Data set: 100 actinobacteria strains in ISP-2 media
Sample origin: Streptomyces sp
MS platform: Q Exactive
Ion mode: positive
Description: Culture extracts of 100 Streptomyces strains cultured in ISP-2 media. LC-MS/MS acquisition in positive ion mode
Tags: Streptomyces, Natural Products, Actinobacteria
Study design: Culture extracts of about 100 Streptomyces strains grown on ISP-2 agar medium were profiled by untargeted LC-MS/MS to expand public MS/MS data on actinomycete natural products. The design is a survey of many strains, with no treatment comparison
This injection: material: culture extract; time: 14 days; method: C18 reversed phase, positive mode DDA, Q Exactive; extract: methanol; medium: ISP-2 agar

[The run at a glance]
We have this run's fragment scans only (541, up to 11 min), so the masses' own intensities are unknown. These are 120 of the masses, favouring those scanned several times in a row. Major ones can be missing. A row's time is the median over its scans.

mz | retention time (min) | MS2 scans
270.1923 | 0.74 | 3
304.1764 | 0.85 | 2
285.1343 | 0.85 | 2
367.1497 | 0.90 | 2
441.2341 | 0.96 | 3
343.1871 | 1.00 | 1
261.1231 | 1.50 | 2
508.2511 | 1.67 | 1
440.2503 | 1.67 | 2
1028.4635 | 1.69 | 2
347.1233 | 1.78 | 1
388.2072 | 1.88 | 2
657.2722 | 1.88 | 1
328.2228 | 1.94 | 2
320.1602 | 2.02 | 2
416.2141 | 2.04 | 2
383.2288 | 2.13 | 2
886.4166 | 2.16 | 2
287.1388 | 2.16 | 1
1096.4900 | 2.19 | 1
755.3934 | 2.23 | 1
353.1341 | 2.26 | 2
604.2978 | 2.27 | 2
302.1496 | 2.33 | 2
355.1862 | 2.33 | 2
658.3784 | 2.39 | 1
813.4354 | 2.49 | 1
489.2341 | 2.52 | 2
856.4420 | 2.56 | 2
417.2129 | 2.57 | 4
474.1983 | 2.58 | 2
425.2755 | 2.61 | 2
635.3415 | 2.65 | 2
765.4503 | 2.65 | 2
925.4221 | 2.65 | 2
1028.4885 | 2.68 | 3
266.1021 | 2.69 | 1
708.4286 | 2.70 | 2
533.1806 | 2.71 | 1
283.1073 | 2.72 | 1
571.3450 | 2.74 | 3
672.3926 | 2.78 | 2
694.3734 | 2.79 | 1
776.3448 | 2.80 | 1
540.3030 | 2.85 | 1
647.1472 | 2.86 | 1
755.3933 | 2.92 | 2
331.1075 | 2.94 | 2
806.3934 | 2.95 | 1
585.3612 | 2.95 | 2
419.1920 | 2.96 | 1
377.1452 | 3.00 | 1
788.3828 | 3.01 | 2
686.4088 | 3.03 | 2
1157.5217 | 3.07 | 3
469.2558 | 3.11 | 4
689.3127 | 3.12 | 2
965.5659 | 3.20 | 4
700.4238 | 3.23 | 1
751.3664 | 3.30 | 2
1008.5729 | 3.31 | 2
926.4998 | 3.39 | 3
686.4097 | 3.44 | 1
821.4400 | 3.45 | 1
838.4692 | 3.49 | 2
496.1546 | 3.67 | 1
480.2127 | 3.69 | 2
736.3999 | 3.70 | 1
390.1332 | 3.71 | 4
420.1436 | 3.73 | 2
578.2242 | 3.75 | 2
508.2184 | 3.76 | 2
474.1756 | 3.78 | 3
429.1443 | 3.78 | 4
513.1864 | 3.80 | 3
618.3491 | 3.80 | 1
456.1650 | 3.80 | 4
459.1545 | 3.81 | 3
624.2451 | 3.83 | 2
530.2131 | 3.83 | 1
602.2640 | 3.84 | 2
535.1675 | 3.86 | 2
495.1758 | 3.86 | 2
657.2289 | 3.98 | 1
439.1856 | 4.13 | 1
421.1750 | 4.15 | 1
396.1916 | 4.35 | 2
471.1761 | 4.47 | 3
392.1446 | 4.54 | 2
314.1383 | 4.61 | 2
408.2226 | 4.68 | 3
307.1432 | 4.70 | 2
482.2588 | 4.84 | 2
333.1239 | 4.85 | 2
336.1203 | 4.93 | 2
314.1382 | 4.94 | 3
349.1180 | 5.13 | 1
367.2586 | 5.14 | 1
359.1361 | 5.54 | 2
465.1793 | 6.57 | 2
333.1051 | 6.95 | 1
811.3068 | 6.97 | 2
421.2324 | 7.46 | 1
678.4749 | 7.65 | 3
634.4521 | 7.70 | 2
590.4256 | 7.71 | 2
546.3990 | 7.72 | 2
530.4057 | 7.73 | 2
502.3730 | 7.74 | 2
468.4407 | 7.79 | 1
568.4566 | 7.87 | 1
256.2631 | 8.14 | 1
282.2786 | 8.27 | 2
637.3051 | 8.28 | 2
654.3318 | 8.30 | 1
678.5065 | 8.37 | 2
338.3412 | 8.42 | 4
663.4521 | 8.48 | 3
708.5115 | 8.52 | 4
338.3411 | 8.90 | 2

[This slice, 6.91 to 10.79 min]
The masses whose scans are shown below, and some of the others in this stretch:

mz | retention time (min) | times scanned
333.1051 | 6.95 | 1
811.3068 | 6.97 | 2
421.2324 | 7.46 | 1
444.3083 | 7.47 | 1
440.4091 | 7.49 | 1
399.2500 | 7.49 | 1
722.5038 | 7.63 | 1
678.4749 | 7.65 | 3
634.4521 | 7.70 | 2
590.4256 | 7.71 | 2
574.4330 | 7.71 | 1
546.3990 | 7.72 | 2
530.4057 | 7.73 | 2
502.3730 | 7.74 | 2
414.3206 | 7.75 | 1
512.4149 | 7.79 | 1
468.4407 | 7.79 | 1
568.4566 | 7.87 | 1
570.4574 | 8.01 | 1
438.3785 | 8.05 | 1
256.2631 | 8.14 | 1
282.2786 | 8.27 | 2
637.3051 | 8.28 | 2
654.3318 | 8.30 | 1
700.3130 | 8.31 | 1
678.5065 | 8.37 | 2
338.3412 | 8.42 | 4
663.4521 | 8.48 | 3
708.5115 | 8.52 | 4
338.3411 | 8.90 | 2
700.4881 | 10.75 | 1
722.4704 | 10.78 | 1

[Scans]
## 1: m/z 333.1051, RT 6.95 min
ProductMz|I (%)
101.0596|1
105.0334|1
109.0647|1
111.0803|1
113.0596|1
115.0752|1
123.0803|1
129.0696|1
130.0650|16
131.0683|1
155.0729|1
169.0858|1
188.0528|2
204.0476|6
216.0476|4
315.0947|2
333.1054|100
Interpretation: Mass differences fit H2O to 315.0947. Tentative formulas, best first: C17H15F2N2O3+, score 0.59; C14H18N2NaO6+, score 0.41. Top candidate: [M+H]+ of C17H14F2N2O3. Assuming C17H15F2N2O3+: assigned product ions: 315.0947 C17H13F2N2O2+, 216.0476 C9H8F2NO3+, 204.0476 C8H8F2NO3+, 188.0528 C8H8F2NO2+, 169.0858 C9H13O3+, 130.0650 C9H8N+, 129.0696 C10H9+, 113.0596 C6H9O2+, 109.0647 C7H9O+, 105.0334 C7H5O+, 101.0596 C5H9O2+. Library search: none.

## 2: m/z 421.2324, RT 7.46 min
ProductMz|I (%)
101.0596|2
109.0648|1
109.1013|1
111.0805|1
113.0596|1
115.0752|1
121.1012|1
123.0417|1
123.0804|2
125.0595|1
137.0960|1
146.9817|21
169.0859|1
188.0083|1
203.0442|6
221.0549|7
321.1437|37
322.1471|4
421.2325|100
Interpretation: Likely formula C18H39O7P ([M+Na]+, ion C18H39NaO7P+). Class: Organic phosphoric acids and derivatives.
Chance of each structure for C18H39O7P [M+Na]+: Tri(butoxyethyl)phosphate, CCCCOCCOP(=O)(OCCOCCCC)OCCOCCCC: 0.17; other: 0.83
Peaks: 101.0596 = C5H9O2+; 123.0804 = C8H11O+; 146.9817 = C2H5NaO4P+; 203.0442 = C6H13NaO4P+; 221.0549 = C6H15NaO5P+; 321.1437 = C12H27NaO6P+; 421.2325 = C18H39NaO7P+ (precursor)

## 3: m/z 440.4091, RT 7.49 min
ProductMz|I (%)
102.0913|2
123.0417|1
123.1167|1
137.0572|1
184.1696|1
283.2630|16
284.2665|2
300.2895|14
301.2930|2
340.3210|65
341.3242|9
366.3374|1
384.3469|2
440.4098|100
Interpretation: Likely formula C27H53NO3 ([M+H]+, ion C27H54NO3+).
Chance of each structure for C27H53NO3 [M+H]+: CCCCCCCCCCCCCCCC(=O)OCCN1C(C)(C)CC(O)CC1(C)C (in silico): 0.20; other: 0.80
Peaks: 283.2630 = C18H35O2+; 300.2895 = C18H38NO2+; 340.3210 = C21H42NO2+; 440.4098 = C27H54NO3+ (precursor)

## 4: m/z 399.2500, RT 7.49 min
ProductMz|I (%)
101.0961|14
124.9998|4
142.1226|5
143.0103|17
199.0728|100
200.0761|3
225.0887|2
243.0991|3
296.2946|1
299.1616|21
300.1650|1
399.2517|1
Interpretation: Comes out with scan 2, and the two masses fit one molecule, C18H39O7P, as [M+Na]+ there and [M+H]+ here. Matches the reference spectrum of Tri(butoxyethyl)phosphate. Formula C18H39O7P, ion [M+H]+, structure C(CC)COCCOP(=O)(OCCOCCCC)OCCOCCCC.
Peaks: 124.9998 = C2H6O4P+; 143.0103 = C2H8O5P+; 199.0728 = C6H16O5P+; 225.0887 = C8H18O5P+; 243.0991 = C8H20O6P+; 299.1616 = C12H28O6P+ (*OP(=O)(OCCOCCCC)OCCOCCCC); 399.2517 = C18H40O7P+ (precursor)

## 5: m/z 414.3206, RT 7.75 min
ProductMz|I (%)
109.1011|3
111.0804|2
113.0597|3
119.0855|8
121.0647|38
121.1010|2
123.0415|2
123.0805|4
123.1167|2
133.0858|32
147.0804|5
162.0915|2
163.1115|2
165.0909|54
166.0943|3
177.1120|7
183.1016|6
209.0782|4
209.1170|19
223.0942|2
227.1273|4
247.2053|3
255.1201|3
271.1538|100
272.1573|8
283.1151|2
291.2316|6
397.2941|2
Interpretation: Likely formula C23H40O5 ([M+NH4]+, ion C23H44NO5+).
Chance of each structure for C23H40O5 [M+NH4]+: CCCCCCC(C)(C)c1ccc(OCCOCCOCCOCCO)cc1: 0.08; nonoxynol 4, CCCCCCCCCc1ccc(OCCOCCOCCOCCO)cc1: 0.06; other: 0.86
Peaks: 119.0855 = C9H11+; 121.0647 = C8H9O+; 123.0805 = C8H11O+; 147.0804 = C10H11O+; 165.0909 = C10H13O2+; 183.1016 = C10H15O3+; 209.1170 = C12H17O3+; 271.1538 = C14H23O5+

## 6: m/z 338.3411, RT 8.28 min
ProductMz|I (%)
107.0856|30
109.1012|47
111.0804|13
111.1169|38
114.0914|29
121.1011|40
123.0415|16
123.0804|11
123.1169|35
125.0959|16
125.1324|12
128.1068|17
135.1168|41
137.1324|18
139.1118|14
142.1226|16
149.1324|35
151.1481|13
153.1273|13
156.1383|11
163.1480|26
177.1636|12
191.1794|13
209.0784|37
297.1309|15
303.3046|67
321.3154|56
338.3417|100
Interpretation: Tentative: FA 22:1 amide (C22H43NO, [M+H]+).
Peaks: 107.0856 = C8H11+; 109.1012 = C8H13+; 111.1169 = C8H15+; 114.0914 = C6H12NO+; 121.1011 = C9H13+; 123.1169 = C9H15+; 125.0959 = C8H13O+; 128.1068 = C7H14NO+; 135.1168 = C10H15+; 137.1324 = C10H17+; 139.1118 = C9H15O+; 142.1226 = C8H16NO+; 149.1324 = C11H17+; 153.1273 = C10H17O+; 156.1383 = C9H18NO+; 163.1480 = C12H19+; 177.1636 = C13H21+; 303.3046 = C22H39+; 321.3154 = C22H41O+; 338.3417 = C22H44NO+ (precursor)

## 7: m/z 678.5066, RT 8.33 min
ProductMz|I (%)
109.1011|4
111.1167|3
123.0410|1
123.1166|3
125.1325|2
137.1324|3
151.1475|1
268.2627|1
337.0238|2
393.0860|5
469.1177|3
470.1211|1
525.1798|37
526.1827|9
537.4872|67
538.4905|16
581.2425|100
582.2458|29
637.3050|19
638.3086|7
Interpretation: Lipid: PE 31:0 (C36H72NO8P, [M+H]+).
Peaks: 109.1011 = C8H13+; 537.4872 = C34H65O4+

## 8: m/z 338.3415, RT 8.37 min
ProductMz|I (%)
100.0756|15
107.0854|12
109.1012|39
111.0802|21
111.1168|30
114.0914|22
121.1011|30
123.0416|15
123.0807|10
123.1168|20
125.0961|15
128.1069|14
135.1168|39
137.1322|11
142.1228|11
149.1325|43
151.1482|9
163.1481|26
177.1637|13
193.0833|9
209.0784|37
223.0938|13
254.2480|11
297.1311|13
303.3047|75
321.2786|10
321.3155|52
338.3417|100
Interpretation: [M+H]+ of C22H43NO. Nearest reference: FA 22:1 amide; the fit is partial.
Peaks: 100.0756 = C5H10NO+; 107.0854 = C8H11+; 109.1012 = C8H13+; 111.1168 = C8H15+; 114.0914 = C6H12NO+; 121.1011 = C9H13+; 123.1168 = C9H15+; 125.0961 = C8H13O+; 128.1069 = C7H14NO+; 135.1168 = C10H15+; 137.1322 = C10H17+; 142.1228 = C8H16NO+; 149.1325 = C11H17+; 163.1481 = C12H19+; 177.1637 = C13H21+; 303.3047 = C22H39+; 321.3155 = C22H41O+; 338.3417 = C22H44NO+ (precursor)

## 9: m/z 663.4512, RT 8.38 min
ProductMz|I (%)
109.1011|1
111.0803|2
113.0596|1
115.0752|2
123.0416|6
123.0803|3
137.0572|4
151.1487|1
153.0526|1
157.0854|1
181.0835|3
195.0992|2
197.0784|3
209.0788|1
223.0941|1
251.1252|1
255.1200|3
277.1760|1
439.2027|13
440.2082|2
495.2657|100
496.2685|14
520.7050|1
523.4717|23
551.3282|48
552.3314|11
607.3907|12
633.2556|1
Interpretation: Level 3: C42H63O4P | [M+H]+ | Tris(2,4-di-tert-butylphenyl)phosphate or isomer | CC(C)(C)c1ccc(OP(=O)(Oc2ccc(C(C)(C)C)cc2C(C)(C)C)Oc2ccc(C(C)(C)C)cc2C(C)(C)C)c(C(C)(C)C)c1.
Peaks: 439.2027 = C26H32O4P+; 495.2657 = C30H40O4P+; 551.3282 = C34H48O4P+; 607.3907 = C38H56O4P+

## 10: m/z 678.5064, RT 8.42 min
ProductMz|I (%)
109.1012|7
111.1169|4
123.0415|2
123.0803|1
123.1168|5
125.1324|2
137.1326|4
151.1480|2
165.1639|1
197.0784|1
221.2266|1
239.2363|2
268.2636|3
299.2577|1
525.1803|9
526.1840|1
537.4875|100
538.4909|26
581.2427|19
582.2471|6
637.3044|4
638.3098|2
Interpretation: Level 3: PE 31:0 | C36H72NO8P | [M+H]+.
Peaks: 109.1012 = C8H13+; 111.1169 = C8H15+; 123.1168 = C9H15+; 137.1326 = C10H17+; 537.4875 = C34H65O4+

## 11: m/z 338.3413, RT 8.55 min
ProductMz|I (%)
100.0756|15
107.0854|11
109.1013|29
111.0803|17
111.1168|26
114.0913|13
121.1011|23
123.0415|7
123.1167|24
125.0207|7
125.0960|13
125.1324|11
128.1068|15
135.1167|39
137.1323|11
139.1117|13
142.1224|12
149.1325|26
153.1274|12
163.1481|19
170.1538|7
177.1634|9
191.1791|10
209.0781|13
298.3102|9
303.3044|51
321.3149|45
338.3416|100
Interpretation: Tentative: FA 22:1 amide (C22H43NO, [M+H]+). (fatty acid amide).
Peaks: 109.1013 = C8H13+; 111.1168 = C8H15+; 114.0913 = C6H12NO+; 121.1011 = C9H13+; 123.1167 = C9H15+; 125.1324 = C9H17+; 128.1068 = C7H14NO+; 135.1167 = C10H15+; 137.1323 = C10H17+; 139.1117 = C9H15O+; 142.1224 = C8H16NO+; 149.1325 = C11H17+; 153.1274 = C10H17O+; 163.1481 = C12H19+; 170.1538 = C10H20NO+; 177.1634 = C13H21+; 303.3044 = C22H39+; 321.3149 = C22H41O+; 338.3416 = C22H44NO+ (precursor)

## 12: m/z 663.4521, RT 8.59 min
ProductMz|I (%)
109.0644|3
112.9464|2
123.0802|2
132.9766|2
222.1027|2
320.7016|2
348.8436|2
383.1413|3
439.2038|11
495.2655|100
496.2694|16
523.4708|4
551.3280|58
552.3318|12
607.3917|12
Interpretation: [M+H]+ of Tris(2,4-di-tert-butylphenyl)phosphate (C42H63O4P); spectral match. CC(C)(C)c1ccc(OP(=O)(Oc2ccc(C(C)(C)C)cc2C(C)(C)C)Oc2ccc(C(C)(C)C)cc2C(C)(C)C)c(C(C)(C)C)c1.
Peaks: 383.1413 = C22H24O4P+; 439.2038 = C26H32O4P+; 495.2655 = C30H40O4P+; 551.3280 = C34H48O4P+; 607.3917 = C38H56O4P+

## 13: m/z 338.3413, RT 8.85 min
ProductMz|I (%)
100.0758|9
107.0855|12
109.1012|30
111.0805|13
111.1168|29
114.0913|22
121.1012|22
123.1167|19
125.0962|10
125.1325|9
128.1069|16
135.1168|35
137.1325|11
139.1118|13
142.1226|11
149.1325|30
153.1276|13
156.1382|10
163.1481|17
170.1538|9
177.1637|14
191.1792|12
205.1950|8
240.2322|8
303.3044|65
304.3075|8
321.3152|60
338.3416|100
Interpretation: FA 22:1 amide, C22H43NO, [M+H]+ (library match). Belongs to fatty acid amide.
Peaks: 109.1012 = C8H13+; 111.1168 = C8H15+; 114.0913 = C6H12NO+; 121.1012 = C9H13+; 123.1167 = C9H15+; 125.1325 = C9H17+; 128.1069 = C7H14NO+; 135.1168 = C10H15+; 137.1325 = C10H17+; 139.1118 = C9H15O+; 142.1226 = C8H16NO+; 149.1325 = C11H17+; 153.1276 = C10H17O+; 156.1382 = C9H18NO+; 163.1481 = C12H19+; 170.1538 = C10H20NO+; 177.1637 = C13H21+; 240.2322 = C15H30NO+; 303.3044 = C22H39+; 321.3152 = C22H41O+; 338.3416 = C22H44NO+ (precursor)

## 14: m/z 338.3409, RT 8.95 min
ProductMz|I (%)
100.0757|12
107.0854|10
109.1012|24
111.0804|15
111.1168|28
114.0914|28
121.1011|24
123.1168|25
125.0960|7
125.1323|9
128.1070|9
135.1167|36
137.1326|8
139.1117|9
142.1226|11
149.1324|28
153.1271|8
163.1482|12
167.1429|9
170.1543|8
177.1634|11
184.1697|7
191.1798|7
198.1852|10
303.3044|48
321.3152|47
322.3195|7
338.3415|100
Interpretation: C22H43NO, [M+H]+: FA 22:1 amide or an isomer (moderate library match).
Peaks: 100.0757 = C5H10NO+; 107.0854 = C8H11+; 109.1012 = C8H13+; 111.1168 = C8H15+; 114.0914 = C6H12NO+; 121.1011 = C9H13+; 123.1168 = C9H15+; 125.0960 = C8H13O+; 128.1070 = C7H14NO+; 135.1167 = C10H15+; 137.1326 = C10H17+; 139.1117 = C9H15O+; 142.1226 = C8H16NO+; 149.1324 = C11H17+; 153.1271 = C10H17O+; 163.1482 = C12H19+; 167.1429 = C11H19O+; 170.1543 = C10H20NO+; 177.1634 = C13H21+; 184.1697 = C11H22NO+; 198.1852 = C12H24NO+; 303.3044 = C22H39+; 321.3152 = C22H41O+; 338.3415 = C22H44NO+ (precursor)

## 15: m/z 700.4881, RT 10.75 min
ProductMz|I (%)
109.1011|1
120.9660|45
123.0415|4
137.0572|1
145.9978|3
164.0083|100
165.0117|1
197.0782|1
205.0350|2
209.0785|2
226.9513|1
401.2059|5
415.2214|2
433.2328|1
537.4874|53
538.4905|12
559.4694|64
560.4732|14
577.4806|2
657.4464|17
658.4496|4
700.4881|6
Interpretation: Likely formula C36H72NO8P ([M+Na]+, ion C36H72NNaO8P+). Class: Glycerophospholipids.
Peaks: 164.0083 = C2H8NNaO4P+; 401.2059 = C18H35NaO6P+; 559.4694 = C34H64NaO4+; 657.4464 = C34H67NaO8P+; 700.4881 = C36H72NNaO8P+ (precursor)

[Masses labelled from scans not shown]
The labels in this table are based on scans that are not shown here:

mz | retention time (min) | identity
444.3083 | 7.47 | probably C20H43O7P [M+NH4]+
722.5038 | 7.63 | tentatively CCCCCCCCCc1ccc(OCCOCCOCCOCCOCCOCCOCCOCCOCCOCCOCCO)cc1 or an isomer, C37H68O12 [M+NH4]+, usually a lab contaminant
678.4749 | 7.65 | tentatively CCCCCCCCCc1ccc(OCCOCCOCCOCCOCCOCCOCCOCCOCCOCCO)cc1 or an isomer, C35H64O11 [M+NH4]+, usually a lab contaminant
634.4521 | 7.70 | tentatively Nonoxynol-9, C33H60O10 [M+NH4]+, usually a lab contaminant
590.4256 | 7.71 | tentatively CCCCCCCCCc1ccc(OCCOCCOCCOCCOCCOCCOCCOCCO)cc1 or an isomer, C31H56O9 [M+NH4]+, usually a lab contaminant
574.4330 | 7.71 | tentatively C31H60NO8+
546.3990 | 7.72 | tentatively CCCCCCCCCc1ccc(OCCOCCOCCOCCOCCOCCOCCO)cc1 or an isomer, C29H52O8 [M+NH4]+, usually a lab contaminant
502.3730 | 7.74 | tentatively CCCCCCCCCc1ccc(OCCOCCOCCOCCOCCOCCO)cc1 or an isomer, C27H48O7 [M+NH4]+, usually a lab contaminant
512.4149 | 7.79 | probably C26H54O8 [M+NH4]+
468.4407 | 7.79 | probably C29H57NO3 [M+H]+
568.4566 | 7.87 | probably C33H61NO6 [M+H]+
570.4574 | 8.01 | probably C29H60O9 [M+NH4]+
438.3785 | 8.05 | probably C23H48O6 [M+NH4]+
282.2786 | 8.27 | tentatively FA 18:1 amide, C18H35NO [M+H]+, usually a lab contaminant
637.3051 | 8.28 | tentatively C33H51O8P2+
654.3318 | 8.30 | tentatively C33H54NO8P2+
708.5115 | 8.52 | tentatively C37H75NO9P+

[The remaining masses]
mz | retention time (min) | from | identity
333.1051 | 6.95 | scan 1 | no label
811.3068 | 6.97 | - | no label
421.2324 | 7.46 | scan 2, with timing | probably [M+Na]+ of the molecule that gives 399.2500 (putatively Tri(butoxyethyl)phosphate), usually a lab contaminant
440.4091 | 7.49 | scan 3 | probably C27H53NO3 [M+H]+
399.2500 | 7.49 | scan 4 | putatively Tri(butoxyethyl)phosphate, C18H39O7P [M+H]+, usually a lab contaminant
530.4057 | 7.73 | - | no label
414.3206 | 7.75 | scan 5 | probably C23H40O5 [M+NH4]+, in a PEG-type series, so probably a contaminant
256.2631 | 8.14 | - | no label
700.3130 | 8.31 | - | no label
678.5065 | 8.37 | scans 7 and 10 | PE 31:0, C36H72NO8P [M+H]+
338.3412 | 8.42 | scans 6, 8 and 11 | tentatively FA 22:1 amide or an isomer, C22H43NO [M+H]+, usually a lab contaminant
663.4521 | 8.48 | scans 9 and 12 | putatively Tris(2,4-di-tert-butylphenyl)phosphate, C42H63O4P [M+H]+, usually a lab contaminant
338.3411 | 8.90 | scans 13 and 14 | putatively FA 22:1 amide, C22H43NO [M+H]+, usually a lab contaminant
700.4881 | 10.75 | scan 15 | probably C36H72NO8P [M+Na]+
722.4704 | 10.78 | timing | probably [M+2Na-H]+ of the molecule that gives 700.4881 (C36H72NO8P)

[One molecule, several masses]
- At 7.49 min, 2 masses probably come from one molecule, putatively Tri(butoxyethyl)phosphate (C18H39O7P), usually a lab contaminant: 399.2500 [M+H]+ and 421.2324 [M+Na]+.
- At 10.75 min, 2 masses probably come from one molecule, C36H72NO8P: 700.4881 [M+Na]+ and 722.4704 [M+2Na-H]+.